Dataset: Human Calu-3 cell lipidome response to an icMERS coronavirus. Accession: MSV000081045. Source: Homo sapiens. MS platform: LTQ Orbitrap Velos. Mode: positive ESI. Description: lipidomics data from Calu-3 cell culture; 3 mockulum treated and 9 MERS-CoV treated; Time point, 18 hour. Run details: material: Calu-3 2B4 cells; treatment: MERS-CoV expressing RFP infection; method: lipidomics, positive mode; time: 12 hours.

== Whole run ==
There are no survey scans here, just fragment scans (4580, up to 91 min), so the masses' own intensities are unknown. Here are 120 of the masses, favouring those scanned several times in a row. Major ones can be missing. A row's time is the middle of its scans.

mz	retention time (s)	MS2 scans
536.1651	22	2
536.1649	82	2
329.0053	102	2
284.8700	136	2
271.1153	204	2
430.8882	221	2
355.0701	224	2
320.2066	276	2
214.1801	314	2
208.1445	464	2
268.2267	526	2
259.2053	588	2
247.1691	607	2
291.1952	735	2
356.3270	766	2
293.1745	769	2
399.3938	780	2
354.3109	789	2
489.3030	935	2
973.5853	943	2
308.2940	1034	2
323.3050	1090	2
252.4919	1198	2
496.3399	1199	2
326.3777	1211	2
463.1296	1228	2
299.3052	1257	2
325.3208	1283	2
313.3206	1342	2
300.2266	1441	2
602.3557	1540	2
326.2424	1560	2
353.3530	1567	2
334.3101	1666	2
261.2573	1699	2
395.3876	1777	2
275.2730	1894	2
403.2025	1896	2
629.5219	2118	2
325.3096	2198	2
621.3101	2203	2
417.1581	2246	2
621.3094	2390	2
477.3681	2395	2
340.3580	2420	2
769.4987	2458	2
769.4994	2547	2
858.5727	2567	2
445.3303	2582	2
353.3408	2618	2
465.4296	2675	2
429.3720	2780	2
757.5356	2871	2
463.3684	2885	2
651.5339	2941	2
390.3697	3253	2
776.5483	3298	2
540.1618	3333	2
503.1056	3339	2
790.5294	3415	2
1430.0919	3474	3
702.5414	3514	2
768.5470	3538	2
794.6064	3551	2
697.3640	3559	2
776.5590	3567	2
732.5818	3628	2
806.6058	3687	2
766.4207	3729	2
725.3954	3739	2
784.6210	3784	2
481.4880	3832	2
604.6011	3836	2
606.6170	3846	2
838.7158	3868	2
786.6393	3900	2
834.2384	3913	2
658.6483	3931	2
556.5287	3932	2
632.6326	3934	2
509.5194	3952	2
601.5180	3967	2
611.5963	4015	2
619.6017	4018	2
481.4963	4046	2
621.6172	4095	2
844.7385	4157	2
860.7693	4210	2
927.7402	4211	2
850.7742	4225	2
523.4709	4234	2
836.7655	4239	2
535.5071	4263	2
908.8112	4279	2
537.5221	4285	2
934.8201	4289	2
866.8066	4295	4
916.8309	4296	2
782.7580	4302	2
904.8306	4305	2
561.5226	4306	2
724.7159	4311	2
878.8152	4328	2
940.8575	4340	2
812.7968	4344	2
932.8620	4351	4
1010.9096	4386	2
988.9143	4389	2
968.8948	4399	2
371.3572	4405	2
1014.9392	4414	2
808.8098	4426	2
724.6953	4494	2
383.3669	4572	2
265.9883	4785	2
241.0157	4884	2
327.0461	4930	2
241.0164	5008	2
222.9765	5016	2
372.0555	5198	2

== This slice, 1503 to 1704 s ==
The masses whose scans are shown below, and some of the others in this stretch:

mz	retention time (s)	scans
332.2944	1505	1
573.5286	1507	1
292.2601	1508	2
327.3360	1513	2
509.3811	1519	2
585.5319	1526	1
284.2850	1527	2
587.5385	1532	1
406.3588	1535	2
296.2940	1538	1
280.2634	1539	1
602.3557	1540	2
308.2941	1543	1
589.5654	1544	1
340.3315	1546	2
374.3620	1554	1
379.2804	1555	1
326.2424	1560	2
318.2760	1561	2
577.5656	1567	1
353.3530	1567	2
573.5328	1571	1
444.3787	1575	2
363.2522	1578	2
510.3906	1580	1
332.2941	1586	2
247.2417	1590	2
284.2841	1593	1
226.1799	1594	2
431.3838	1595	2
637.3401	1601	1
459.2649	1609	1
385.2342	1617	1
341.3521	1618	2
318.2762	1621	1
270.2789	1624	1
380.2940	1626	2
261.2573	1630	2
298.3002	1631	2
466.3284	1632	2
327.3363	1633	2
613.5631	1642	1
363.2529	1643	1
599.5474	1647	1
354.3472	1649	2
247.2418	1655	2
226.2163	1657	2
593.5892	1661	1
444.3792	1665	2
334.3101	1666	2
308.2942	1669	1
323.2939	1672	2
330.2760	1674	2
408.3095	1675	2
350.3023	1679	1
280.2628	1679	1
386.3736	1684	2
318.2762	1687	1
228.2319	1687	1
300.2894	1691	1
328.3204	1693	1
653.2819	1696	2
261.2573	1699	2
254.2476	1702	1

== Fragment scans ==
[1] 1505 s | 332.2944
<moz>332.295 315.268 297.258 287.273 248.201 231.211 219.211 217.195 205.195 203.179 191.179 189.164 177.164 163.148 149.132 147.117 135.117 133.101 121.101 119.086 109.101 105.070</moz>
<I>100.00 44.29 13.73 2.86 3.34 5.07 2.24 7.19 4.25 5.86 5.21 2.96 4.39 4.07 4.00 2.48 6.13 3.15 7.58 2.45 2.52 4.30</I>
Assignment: Composition C22H38NO+; not identified further.
Peaks:
- m/z 332.295 C22H38NO+ (precursor)
- m/z 315.268 C22H35O+ loss of NH3
- m/z 297.258 C22H33+ loss of H2O + NH3
- m/z 287.273 C21H35+ loss of CH3NO
- m/z 248.201 C16H26NO+ loss of C6H12
- m/z 231.211 C17H27+
- m/z 219.211 C16H27+
- m/z 217.195 C16H25+
- m/z 205.195 C15H25+
- m/z 203.179 C15H23+
- m/z 191.179 C14H23+
- m/z 189.164 C14H21+
- m/z 177.164 C13H21+
- m/z 163.148 C12H19+
- m/z 149.132 C11H17+
- m/z 147.117 C11H15+
- m/z 135.117 C10H15+
- m/z 133.101 C10H13+
- m/z 121.101 C9H13+
- m/z 119.086 C9H11+
- m/z 109.101 C8H13+
- m/z 105.070 C8H9+

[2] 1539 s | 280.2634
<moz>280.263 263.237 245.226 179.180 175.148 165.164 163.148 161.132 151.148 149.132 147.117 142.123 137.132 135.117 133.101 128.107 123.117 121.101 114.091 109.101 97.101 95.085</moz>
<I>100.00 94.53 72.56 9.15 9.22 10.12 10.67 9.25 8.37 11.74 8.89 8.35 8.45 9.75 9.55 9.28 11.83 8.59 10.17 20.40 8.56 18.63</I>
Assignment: Ion C18H34NO+, likely [M+H]+ of C18H33NO; structure open. Likely class: Fatty Acyls.
Peaks:
- m/z 280.263 C18H34NO+ (precursor)
- m/z 263.237 C18H31O+ loss of NH3
- m/z 245.226 C18H29+ loss of H2O + NH3
- m/z 179.180 C13H23+
- m/z 165.164 C12H21+
- m/z 163.148 C12H19+
- m/z 151.148 C11H19+
- m/z 149.132 C11H17+
- m/z 147.117 C11H15+
- m/z 142.123 C8H16NO+
- m/z 137.132 C10H17+
- m/z 135.117 C10H15+
- m/z 133.101 C10H13+
- m/z 128.107 C7H14NO+
- m/z 123.117 C9H15+
- m/z 121.101 C9H13+
- m/z 114.091 C6H12NO+
- m/z 109.101 C8H13+
- m/z 97.101 C7H13+
- m/z 95.085 C7H11+

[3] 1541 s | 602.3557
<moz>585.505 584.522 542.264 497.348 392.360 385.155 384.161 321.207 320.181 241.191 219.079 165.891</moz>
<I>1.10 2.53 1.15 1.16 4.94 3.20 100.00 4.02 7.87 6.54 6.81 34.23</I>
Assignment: Composition C34H49N3NaO5+; not identified further. A better scan would help confirm this. Some main peaks are unassigned, so the spectrum may be mixed.

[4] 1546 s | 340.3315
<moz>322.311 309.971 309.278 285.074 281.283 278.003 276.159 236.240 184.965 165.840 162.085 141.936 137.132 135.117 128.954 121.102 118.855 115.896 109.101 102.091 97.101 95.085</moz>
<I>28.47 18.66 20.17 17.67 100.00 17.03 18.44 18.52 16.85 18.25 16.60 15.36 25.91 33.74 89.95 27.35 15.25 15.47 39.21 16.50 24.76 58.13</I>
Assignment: Fragments with one fitting formula: 137.132 C10H17+, 135.117 C10H15+, 109.101 C8H13+, 97.101 C7H13+, 95.085 C7H11+.

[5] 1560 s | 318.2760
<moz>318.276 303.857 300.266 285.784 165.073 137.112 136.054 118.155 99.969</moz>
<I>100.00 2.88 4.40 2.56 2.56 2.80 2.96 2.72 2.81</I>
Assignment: Ion formula probably C19H37NNaO+. Another ion of the same compound would help confirm this.

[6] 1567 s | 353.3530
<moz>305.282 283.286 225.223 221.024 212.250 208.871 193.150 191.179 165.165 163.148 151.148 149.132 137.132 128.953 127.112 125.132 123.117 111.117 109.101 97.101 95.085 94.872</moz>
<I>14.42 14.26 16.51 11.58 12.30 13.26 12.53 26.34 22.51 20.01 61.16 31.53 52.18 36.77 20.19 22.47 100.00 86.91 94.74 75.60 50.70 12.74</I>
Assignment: Ion formula probably C22H45N2O+. A better scan would help confirm this.
Peaks:
- m/z 191.179 C14H23+
- m/z 163.148 C12H19+
- m/z 151.148 C11H19+
- m/z 149.132 C11H17+
- m/z 137.132 C10H17+
- m/z 127.112 C8H15O+
- m/z 125.132 C9H17+
- m/z 123.117 C9H15+
- m/z 111.117 C8H15+
- m/z 109.101 C8H13+
- m/z 97.101 C7H13+
- m/z 95.085 C7H11+

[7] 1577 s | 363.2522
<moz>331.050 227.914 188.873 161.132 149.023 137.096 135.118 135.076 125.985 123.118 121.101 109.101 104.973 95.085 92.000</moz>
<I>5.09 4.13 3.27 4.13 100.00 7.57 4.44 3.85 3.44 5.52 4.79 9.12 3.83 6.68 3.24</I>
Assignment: [M+H]+ of C22H34O4; a weak lead is Diheptyl phthalate, CCCCCCCOC(=O)c1ccccc1C(=O)OCCCCCCC or something close to it.
Peaks:
- m/z 161.132 C12H17+
- m/z 149.023 C8H5O3+
- m/z 137.096 C9H13O+
- m/z 135.118 C10H15+
- m/z 123.118 C9H15+
- m/z 121.101 C9H13+
- m/z 109.101 C8H13+
- m/z 95.085 C7H11+

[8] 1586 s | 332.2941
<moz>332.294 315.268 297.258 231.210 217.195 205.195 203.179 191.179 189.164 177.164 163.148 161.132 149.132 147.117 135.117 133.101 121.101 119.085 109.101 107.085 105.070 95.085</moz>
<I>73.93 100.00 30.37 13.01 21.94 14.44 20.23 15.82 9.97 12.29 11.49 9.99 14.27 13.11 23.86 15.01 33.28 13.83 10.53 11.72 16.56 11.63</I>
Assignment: Composition C22H38NO+; not identified further.
Peaks:
- m/z 332.294 C22H38NO+ (precursor)
- m/z 315.268 C22H35O+ loss of NH3
- m/z 297.258 C22H33+ loss of H2O + NH3
- m/z 231.210 C17H27+
- m/z 217.195 C16H25+
- m/z 205.195 C15H25+
- m/z 203.179 C15H23+
- m/z 191.179 C14H23+
- m/z 189.164 C14H21+
- m/z 177.164 C13H21+
- m/z 163.148 C12H19+
- m/z 161.132 C12H17+
- m/z 149.132 C11H17+
- m/z 147.117 C11H15+
- m/z 135.117 C10H15+
- m/z 133.101 C10H13+
- m/z 121.101 C9H13+
- m/z 119.085 C9H11+
- m/z 109.101 C8H13+
- m/z 107.085 C8H11+
- m/z 105.070 C8H9+
- m/z 95.085 C7H11+

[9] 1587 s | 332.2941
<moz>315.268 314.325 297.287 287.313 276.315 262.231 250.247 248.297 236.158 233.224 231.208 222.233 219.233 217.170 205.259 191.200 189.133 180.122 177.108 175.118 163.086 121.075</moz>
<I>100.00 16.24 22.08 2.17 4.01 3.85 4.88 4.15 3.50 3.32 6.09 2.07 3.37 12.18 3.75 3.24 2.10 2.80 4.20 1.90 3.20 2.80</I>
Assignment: Ion formula probably C22H38NO+.
Peaks:
- m/z 315.268 C22H35O+ loss of NH3

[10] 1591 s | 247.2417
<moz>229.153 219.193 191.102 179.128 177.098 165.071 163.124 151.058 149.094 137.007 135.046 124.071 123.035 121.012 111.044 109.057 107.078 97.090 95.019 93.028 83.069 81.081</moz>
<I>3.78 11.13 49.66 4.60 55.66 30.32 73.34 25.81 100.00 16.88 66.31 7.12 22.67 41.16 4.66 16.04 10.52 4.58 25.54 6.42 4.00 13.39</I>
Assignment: Composition C18H31+; not identified further. A better scan would help confirm this. Some main peaks are unassigned, so the spectrum may be mixed.

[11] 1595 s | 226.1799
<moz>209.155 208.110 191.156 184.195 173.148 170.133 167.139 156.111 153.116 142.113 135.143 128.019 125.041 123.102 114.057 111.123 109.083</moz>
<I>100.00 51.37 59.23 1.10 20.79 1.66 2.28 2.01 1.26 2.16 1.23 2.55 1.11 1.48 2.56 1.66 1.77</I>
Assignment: Ion formula probably C13H24NO2+. Some main peaks are unassigned, so the spectrum may be mixed.

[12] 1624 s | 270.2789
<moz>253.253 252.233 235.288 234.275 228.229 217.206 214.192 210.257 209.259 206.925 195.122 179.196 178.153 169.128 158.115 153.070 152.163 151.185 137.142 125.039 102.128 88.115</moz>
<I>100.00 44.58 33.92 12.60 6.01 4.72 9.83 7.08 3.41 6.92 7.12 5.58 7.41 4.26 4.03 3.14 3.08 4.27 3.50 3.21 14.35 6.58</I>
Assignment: Composition C17H36NO+; not identified further.
Peaks:
- m/z 253.253 C17H33O+ loss of NH3
- m/z 102.128 C6H16N+

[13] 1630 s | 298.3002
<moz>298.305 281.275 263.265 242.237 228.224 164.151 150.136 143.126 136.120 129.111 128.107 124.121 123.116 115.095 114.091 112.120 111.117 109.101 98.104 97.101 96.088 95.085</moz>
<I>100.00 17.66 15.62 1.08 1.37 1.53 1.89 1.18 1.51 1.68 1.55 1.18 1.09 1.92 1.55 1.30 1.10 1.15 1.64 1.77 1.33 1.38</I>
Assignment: Precursor loses NH3 to 281.275, H2O + NH3 to 263.265. Fragments with one fitting formula: 97.101 C7H13+, 95.085 C7H11+.

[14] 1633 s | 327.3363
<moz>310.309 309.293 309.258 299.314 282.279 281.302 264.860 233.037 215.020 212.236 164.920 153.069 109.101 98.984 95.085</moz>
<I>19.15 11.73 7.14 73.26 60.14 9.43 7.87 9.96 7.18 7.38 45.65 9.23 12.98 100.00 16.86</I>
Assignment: Ion formula probably C20H43N2O+. Another ion of the same compound would help confirm this.

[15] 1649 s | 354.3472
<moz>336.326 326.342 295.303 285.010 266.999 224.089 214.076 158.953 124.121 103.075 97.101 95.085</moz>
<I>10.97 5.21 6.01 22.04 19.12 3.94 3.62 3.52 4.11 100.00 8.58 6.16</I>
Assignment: Fragments with one fitting formula: 103.075 C5H11O2+, 97.101 C7H13+, 95.085 C7H11+.

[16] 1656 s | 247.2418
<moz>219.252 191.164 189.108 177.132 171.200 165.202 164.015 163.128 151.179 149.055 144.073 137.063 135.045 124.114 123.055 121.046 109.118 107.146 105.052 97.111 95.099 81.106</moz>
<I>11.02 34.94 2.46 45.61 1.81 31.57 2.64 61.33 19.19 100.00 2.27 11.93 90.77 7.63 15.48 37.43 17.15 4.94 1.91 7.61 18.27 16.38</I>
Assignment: Composition C18H31+; not identified further. A better scan would help confirm this. Some main peaks are unassigned, so the spectrum may be mixed.

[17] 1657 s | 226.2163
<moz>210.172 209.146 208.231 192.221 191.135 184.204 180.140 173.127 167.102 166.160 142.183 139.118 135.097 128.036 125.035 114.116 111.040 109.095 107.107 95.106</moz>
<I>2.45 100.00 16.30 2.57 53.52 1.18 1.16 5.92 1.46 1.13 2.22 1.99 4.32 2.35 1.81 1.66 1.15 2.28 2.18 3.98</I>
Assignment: Composition C14H28NO+; not identified further. A better scan would help confirm this. Some main peaks are unassigned, so the spectrum may be mixed.

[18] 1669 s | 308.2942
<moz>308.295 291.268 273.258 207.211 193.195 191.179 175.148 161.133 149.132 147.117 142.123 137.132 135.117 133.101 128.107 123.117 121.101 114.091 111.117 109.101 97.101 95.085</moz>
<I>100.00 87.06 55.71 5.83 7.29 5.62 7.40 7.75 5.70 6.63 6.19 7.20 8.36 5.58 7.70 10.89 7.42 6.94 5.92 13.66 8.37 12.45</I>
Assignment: Composition C20H38NO+; not identified further.
Peaks:
- m/z 308.295 C20H38NO+ (precursor)
- m/z 291.268 C20H35O+ loss of NH3
- m/z 273.258 C20H33+ loss of H2O + NH3
- m/z 207.211 C15H27+
- m/z 193.195 C14H25+
- m/z 191.179 C14H23+
- m/z 161.133 C12H17+
- m/z 149.132 C11H17+
- m/z 147.117 C11H15+
- m/z 142.123 C8H16NO+
- m/z 137.132 C10H17+
- m/z 135.117 C10H15+
- m/z 133.101 C10H13+
- m/z 128.107 C7H14NO+
- m/z 123.117 C9H15+
- m/z 121.101 C9H13+
- m/z 114.091 C6H12NO+
- m/z 111.117 C8H15+
- m/z 109.101 C8H13+
- m/z 97.101 C7H13+
- m/z 95.085 C7H11+

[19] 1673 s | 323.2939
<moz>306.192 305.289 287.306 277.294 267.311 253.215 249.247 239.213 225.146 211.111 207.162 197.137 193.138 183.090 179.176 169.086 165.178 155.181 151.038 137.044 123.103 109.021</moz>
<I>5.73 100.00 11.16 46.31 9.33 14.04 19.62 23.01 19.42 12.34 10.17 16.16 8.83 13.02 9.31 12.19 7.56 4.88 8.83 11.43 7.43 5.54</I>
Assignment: Ion formula probably C21H39O2+. Some main peaks are unassigned, so the spectrum may be mixed.

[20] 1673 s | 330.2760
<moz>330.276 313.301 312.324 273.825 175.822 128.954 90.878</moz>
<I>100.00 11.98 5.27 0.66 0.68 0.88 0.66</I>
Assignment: Composition C20H37NNaO+; not identified further. Another ion of the same compound would help confirm this.

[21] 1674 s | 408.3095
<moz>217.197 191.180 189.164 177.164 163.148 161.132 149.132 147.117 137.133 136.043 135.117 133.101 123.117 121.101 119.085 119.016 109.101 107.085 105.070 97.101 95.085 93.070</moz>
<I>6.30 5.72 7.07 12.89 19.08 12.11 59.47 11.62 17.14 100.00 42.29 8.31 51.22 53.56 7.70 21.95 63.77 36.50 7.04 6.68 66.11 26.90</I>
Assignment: Ion formula probably C24H42NO4+. A better scan would help confirm this.
Peaks:
- m/z 191.180 C14H23+
- m/z 189.164 C14H21+
- m/z 177.164 C13H21+
- m/z 163.148 C12H19+
- m/z 161.132 C12H17+
- m/z 149.132 C11H17+
- m/z 147.117 C11H15+
- m/z 137.133 C10H17+
- m/z 135.117 C10H15+
- m/z 133.101 C10H13+
- m/z 123.117 C9H15+
- m/z 121.101 C9H13+
- m/z 119.085 C9H11+
- m/z 109.101 C8H13+
- m/z 107.085 C8H11+
- m/z 105.070 C8H9+
- m/z 97.101 C7H13+
- m/z 95.085 C7H11+
- m/z 93.070 C7H9+

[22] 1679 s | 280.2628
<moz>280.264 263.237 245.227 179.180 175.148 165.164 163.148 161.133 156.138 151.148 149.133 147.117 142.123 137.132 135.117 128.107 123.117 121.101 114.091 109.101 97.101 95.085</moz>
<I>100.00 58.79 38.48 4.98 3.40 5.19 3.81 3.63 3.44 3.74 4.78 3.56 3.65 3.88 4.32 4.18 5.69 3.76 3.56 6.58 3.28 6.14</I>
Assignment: Composition C18H34NO+; not identified further.
Peaks:
- m/z 280.264 C18H34NO+ (precursor)
- m/z 263.237 C18H31O+ loss of NH3
- m/z 245.227 C18H29+ loss of H2O + NH3
- m/z 179.180 C13H23+
- m/z 165.164 C12H21+
- m/z 163.148 C12H19+
- m/z 156.138 C9H18NO+
- m/z 151.148 C11H19+
- m/z 149.133 C11H17+
- m/z 147.117 C11H15+
- m/z 142.123 C8H16NO+
- m/z 137.132 C10H17+
- m/z 135.117 C10H15+
- m/z 128.107 C7H14NO+
- m/z 123.117 C9H15+
- m/z 121.101 C9H13+
- m/z 114.091 C6H12NO+
- m/z 109.101 C8H13+
- m/z 97.101 C7H13+
- m/z 95.085 C7H11+

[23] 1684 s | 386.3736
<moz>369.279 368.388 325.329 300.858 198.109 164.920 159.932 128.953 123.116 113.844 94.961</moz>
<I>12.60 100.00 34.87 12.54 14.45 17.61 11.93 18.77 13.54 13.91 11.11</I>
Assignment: Composition C22H48N3O2+; not identified further. A better scan would help confirm this.

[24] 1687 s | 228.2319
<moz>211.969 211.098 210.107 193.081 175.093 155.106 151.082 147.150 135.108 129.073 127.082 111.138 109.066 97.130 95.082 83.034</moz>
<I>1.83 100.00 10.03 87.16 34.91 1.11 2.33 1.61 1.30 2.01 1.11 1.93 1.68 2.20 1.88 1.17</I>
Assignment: Composition C14H30NO+; not identified further. A better scan would help confirm this. Some main peaks are unassigned, so the spectrum may be mixed.

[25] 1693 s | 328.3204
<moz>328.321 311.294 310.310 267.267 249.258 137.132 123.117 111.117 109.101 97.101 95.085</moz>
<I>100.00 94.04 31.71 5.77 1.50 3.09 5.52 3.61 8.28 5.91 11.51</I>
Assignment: [M+H]+ of C20H41NO2; probably NAE 18:0, CCCCCCCCCCCCCCCCCC(=O)NCCO or a near isomer. Likely class: Organonitrogen compounds.
Peaks:
- m/z 328.321 C20H42NO2+ (precursor)
- m/z 311.294 C20H39O2+ loss of NH3
- m/z 310.310 C20H40NO+ loss of H2O
- m/z 267.267 C18H35O+ loss of C2H7NO
- m/z 123.117 C9H15+
- m/z 109.101 C8H13+
- m/z 97.101 C7H13+
- m/z 95.085 C7H11+

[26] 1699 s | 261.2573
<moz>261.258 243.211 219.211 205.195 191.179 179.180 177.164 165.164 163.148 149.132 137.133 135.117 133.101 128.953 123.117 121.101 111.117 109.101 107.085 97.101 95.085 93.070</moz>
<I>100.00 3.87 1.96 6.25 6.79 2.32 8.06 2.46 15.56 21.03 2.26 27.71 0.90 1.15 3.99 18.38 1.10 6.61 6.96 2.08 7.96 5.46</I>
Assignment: Composition C19H33+; not identified further.
Peaks:
- m/z 261.258 C19H33+ (precursor)
- m/z 219.211 C16H27+ loss of C3H6
- m/z 205.195 C15H25+ loss of C4H8
- m/z 191.179 C14H23+ loss of C5H10
- m/z 179.180 C13H23+ loss of C6H10
- m/z 177.164 C13H21+ loss of C6H12
- m/z 165.164 C12H21+ loss of C7H12
- m/z 163.148 C12H19+ loss of C7H14
- m/z 149.132 C11H17+
- m/z 137.133 C10H17+
- m/z 135.117 C10H15+
- m/z 123.117 C9H15+
- m/z 121.101 C9H13+
- m/z 109.101 C8H13+
- m/z 107.085 C8H11+
- m/z 97.101 C7H13+
- m/z 95.085 C7H11+
- m/z 93.070 C7H9+

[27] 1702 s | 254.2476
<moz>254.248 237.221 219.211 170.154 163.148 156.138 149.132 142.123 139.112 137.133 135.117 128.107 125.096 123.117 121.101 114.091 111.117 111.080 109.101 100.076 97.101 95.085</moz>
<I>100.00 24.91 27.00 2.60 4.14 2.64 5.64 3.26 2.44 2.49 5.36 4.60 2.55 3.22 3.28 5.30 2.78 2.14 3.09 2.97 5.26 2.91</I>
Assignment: Ion C16H32NO+, likely [M+H]+ of C16H31NO; structure open.
Peaks:
- m/z 254.248 C16H32NO+ (precursor)
- m/z 237.221 C16H29O+ loss of NH3
- m/z 219.211 C16H27+ loss of H2O + NH3
- m/z 170.154 C10H20NO+ loss of C6H12
- m/z 156.138 C9H18NO+ loss of C7H14
- m/z 142.123 C8H16NO+
- m/z 139.112 C9H15O+
- m/z 137.133 C10H17+
- m/z 135.117 C10H15+
- m/z 128.107 C7H14NO+
- m/z 125.096 C8H13O+
- m/z 123.117 C9H15+
- m/z 121.101 C9H13+
- m/z 114.091 C6H12NO+
- m/z 111.117 C8H15+
- m/z 111.080 C7H11O+
- m/z 109.101 C8H13+
- m/z 100.076 C5H10NO+
- m/z 97.101 C7H13+
- m/z 95.085 C7H11+

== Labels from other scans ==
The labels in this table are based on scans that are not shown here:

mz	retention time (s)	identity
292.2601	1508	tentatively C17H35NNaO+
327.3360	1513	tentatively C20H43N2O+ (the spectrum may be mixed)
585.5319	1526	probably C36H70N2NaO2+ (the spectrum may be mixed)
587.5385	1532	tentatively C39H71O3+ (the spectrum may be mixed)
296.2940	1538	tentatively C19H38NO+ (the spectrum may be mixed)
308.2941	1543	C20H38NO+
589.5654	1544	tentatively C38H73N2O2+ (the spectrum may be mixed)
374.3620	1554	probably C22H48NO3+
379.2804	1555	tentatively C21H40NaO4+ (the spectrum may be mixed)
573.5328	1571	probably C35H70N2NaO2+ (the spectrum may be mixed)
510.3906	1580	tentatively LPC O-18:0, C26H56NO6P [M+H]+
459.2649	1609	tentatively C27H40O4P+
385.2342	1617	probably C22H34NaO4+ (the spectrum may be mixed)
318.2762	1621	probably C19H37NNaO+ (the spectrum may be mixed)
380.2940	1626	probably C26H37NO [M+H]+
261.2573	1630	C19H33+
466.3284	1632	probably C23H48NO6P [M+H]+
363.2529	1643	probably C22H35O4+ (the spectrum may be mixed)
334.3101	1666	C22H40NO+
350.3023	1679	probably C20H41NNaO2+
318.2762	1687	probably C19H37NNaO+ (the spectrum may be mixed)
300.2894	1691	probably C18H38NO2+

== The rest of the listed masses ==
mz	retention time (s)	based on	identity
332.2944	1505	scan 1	C22H38NO+
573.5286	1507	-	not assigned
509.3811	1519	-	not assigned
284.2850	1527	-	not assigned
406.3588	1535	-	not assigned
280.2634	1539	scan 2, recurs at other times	probably C18H33NO [M+H]+ (perhaps background, or a peak's tail)
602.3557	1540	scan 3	probably C34H49N3NaO5+ (the spectrum may be mixed)
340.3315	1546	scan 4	not assigned
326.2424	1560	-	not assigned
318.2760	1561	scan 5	tentatively C19H37NNaO+
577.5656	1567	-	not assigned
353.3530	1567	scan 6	tentatively C22H45N2O+
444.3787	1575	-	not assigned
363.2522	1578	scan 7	tentatively Diheptyl phthalate or an isomer, C22H34O4 [M+H]+, usually a lab contaminant
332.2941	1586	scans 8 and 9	C22H38NO+
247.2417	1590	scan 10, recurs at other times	probably C18H31+ (the spectrum may be mixed) (perhaps background, or a peak's tail)
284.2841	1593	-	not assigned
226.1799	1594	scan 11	tentatively C13H24NO2+ (the spectrum may be mixed)
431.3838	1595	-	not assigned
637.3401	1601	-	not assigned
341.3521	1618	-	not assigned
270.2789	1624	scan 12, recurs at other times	C17H36NO+ (perhaps background, or a peak's tail)
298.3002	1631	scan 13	not assigned
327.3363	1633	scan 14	tentatively C20H43N2O+
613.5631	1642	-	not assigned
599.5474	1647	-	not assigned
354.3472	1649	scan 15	not assigned
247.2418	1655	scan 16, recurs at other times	probably C18H31+ (the spectrum may be mixed) (perhaps background, or a peak's tail)
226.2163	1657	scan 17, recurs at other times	probably C14H28NO+ (the spectrum may be mixed) (perhaps background, or a peak's tail)
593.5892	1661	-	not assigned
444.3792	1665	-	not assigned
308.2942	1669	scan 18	C20H38NO+
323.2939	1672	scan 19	tentatively C21H39O2+ (the spectrum may be mixed)
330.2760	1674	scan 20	probably C20H37NNaO+
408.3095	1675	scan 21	tentatively C24H42NO4+
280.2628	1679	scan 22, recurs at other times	C18H34NO+ (perhaps background, or a peak's tail)
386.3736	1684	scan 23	probably C22H48N3O2+
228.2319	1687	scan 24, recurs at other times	probably C14H30NO+ (the spectrum may be mixed) (perhaps background, or a peak's tail)
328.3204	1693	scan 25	likely NAE 18:0 or an isomer, C20H41NO2 [M+H]+
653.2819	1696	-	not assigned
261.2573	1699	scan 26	C19H33+
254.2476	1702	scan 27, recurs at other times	probably C16H31NO [M+H]+ (perhaps background, or a peak's tail)